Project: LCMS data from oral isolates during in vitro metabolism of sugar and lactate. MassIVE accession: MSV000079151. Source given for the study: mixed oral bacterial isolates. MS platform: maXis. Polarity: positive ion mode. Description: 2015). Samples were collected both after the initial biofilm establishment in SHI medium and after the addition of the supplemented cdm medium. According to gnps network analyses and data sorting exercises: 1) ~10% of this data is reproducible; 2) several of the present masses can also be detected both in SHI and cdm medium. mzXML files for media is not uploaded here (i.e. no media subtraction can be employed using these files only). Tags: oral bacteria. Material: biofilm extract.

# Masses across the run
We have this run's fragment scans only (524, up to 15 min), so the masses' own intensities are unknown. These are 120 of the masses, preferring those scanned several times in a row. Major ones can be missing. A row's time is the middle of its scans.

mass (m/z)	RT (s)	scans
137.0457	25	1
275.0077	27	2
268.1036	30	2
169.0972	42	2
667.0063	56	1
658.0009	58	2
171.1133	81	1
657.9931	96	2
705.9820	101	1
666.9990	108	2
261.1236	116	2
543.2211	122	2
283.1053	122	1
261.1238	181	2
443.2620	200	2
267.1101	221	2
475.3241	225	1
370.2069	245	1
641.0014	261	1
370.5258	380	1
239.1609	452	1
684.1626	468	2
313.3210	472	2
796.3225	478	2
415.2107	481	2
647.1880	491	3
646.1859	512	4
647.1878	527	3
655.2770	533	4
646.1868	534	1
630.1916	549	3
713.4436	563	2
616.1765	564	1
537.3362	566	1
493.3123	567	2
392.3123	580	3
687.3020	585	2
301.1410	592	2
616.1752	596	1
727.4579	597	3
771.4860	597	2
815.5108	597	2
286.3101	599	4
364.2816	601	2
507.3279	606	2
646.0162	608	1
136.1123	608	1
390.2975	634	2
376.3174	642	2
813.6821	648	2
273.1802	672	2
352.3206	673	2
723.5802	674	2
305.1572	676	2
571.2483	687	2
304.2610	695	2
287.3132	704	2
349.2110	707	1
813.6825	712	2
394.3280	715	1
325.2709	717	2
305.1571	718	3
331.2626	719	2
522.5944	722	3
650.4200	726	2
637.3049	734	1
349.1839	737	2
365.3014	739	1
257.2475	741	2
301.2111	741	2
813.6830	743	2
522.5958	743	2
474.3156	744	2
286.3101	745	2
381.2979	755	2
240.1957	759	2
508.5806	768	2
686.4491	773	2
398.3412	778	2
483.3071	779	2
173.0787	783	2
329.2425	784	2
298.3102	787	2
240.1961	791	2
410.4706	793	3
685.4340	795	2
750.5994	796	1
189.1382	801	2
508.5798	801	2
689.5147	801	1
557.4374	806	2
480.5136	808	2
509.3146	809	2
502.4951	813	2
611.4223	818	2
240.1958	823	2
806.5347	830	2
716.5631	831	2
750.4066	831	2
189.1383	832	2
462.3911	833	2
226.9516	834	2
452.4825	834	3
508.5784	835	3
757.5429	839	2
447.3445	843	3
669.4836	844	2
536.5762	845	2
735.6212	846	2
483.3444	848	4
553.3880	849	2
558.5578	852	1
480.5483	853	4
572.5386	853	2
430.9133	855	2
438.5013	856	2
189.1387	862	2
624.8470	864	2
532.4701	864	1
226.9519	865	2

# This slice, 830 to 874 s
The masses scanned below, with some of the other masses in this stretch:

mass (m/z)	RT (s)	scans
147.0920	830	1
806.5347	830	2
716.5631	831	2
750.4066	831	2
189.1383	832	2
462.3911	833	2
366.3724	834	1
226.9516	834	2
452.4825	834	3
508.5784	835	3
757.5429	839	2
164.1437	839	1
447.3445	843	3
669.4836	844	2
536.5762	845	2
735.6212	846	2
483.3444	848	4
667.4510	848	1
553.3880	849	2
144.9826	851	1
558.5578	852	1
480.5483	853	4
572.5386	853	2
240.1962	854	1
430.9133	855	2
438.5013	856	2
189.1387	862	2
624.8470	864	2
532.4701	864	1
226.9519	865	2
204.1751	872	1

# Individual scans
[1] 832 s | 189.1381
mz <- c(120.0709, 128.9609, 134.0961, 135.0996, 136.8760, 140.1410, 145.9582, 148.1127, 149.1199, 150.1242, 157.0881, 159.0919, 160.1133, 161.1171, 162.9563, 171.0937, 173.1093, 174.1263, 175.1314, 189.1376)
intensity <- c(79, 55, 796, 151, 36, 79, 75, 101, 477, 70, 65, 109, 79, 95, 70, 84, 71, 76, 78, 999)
Composition C12H17N2+; not identified further. This scan alone may not settle the call.
Fragment ions:
m/z 134.0961 C9H12N+ (loss of C3H5N)
m/z 148.1127 C10H14N+ (loss of C2H3N)
m/z 159.0919 C10H11N2+ (loss of C2H6)
m/z 160.1133 C11H14N+ (loss of CH3N)
m/z 189.1376 C12H17N2+ precursor

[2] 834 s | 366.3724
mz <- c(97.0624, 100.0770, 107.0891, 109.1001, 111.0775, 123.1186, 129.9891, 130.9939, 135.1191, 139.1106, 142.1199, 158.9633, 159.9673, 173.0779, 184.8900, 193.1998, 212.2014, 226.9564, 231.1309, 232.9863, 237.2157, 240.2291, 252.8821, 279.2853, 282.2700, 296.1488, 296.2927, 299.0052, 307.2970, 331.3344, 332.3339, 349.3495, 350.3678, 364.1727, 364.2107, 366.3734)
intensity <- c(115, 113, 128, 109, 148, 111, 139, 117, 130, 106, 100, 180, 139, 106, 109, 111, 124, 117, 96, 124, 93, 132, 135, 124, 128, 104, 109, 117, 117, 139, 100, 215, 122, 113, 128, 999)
Best ion formula, uncertain: C24H48NO+. This scan alone may not settle the call. Much of the strong signal is not assigned to this ion.

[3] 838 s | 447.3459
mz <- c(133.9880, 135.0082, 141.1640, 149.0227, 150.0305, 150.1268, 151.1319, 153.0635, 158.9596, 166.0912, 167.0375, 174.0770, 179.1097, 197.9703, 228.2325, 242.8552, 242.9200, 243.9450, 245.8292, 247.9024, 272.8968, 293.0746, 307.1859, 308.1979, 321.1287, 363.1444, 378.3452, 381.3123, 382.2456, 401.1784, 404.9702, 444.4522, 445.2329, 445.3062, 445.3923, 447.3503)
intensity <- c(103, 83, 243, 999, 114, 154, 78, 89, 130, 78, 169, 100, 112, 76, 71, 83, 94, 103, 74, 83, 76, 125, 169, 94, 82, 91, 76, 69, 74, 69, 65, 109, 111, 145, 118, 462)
Best ion formula, uncertain: C28H47O4+. This scan alone may not settle the call.

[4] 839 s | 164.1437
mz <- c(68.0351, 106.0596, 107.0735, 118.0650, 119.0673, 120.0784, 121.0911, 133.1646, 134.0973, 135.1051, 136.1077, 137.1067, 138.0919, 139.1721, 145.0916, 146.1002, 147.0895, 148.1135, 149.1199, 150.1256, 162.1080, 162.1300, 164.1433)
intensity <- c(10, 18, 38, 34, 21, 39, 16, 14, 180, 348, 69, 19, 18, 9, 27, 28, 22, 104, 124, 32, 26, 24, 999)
Likely formula C11H17N ([M+H]+, ion C11H18N+). This scan alone may not settle the call.
Fragment ions:
m/z 134.0973 C9H12N+ (loss of C2H6)
m/z 148.1135 C10H14N+ (loss of CH4)
m/z 164.1433 C11H18N+ precursor

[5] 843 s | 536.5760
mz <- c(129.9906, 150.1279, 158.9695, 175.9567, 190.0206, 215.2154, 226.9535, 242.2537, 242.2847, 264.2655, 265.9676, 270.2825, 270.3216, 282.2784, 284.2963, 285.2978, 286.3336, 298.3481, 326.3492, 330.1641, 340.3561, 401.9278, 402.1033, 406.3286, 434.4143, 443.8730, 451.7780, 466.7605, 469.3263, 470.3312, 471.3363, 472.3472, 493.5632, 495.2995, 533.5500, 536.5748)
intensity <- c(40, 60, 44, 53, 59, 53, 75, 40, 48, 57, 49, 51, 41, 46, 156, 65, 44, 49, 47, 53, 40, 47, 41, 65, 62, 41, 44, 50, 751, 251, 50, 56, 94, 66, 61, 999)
Best ion formula, uncertain: C36H74NO+. This scan alone may not settle the call.

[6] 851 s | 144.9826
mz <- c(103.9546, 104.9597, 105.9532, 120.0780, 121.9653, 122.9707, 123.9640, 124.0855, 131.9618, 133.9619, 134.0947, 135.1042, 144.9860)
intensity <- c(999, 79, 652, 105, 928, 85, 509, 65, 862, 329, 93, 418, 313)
Likely inorganic or metal-containing ion.

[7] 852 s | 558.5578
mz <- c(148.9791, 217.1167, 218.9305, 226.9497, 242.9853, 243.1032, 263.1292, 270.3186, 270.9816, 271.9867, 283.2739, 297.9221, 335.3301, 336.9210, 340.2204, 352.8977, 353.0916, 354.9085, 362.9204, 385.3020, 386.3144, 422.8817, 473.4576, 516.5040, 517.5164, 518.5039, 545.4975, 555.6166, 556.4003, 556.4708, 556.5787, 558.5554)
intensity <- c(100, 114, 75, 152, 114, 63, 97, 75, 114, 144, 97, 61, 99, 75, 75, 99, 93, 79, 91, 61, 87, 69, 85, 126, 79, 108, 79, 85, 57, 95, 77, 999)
Best ion formula, uncertain: C36H73NNaO+. Another ion of the same compound would help confirm this.

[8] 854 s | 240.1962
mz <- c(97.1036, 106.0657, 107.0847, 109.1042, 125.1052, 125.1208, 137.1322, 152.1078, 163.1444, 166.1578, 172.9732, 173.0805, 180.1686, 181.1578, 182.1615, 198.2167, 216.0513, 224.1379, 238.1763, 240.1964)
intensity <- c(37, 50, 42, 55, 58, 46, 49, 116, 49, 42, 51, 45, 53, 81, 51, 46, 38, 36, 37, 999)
Best ion formula, uncertain: C14H26NO2+. This scan alone may not settle the call.

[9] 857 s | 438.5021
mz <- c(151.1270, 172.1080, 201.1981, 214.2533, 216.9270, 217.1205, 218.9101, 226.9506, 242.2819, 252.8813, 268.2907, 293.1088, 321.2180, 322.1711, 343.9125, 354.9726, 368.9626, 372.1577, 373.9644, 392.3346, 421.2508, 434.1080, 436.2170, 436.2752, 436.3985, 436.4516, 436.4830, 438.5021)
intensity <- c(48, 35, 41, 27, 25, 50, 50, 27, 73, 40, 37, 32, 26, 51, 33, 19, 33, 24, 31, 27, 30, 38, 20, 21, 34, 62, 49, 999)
Best ion formula, uncertain: C30H64N+. This scan alone may not settle the call.

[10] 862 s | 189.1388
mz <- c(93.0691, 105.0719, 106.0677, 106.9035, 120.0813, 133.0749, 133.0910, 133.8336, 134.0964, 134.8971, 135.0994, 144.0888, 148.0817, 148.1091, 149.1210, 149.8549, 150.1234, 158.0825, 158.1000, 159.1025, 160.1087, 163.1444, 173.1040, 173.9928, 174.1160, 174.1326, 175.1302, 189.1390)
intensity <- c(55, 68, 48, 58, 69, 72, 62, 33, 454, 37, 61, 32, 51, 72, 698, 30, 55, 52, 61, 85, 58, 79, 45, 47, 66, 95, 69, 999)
Composition C12H17N2+; not identified further. This scan alone may not settle the call.
Fragment ions:
m/z 93.0691 C7H9+ (loss of C5H8N2)
m/z 120.0813 C8H10N+ (loss of C4H7N)
m/z 133.0749 C8H9N2+ (loss of C4H8)
m/z 134.0964 C9H12N+ (loss of C3H5N)
m/z 189.1390 C12H17N2+ precursor

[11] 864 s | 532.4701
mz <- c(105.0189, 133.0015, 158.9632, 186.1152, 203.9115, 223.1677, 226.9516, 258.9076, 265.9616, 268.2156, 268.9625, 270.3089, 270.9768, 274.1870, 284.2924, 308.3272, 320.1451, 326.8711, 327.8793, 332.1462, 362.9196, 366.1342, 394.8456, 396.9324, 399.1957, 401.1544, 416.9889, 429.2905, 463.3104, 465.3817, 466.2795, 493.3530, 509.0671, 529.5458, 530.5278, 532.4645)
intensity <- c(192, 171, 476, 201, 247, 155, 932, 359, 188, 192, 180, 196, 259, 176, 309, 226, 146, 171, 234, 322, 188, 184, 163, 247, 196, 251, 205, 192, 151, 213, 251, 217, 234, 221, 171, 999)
Best ion formula, uncertain: C32H63NNaO3+. Another ion of the same compound would help confirm this. Much of the strong signal is not assigned to this ion.

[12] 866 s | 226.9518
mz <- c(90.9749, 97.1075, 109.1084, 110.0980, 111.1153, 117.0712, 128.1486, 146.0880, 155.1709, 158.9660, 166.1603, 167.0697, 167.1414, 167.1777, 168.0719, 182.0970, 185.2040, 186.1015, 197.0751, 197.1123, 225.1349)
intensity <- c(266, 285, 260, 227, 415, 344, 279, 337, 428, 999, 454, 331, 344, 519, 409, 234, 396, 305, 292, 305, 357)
Not annotated.

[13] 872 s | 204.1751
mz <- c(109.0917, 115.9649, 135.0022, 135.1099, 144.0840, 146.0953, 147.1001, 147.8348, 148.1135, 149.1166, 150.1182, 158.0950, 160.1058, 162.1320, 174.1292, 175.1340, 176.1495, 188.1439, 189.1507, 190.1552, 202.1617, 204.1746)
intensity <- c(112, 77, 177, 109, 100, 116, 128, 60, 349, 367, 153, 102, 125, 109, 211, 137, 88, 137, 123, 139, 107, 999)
Best ion formula, uncertain: C14H22N+.

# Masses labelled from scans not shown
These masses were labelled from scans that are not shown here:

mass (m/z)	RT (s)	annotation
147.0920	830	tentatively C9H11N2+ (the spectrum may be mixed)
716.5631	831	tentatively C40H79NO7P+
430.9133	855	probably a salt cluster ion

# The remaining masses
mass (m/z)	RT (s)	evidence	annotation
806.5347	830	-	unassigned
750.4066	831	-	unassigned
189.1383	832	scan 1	probably C12H17N2+
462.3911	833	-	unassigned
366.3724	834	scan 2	tentatively C24H48NO+ (the spectrum may be mixed)
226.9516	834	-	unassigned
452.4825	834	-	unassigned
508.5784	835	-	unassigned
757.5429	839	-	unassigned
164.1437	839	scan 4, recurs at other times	probably C11H17N [M+H]+ (perhaps background, or a peak's tail)
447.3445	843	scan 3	tentatively C28H47O4+
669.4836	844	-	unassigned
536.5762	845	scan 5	tentatively C36H74NO+
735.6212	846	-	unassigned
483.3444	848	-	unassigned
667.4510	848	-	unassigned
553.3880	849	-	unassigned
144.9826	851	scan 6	probably an inorganic or metal-containing ion
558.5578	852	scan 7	tentatively C36H73NNaO+
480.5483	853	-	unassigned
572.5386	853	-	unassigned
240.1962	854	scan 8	tentatively C14H26NO2+
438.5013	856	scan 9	tentatively C30H64N+
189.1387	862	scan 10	probably C12H17N2+
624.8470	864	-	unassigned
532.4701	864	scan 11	tentatively C32H63NNaO3+ (the spectrum may be mixed)
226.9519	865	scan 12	unassigned
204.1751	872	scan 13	tentatively C14H22N+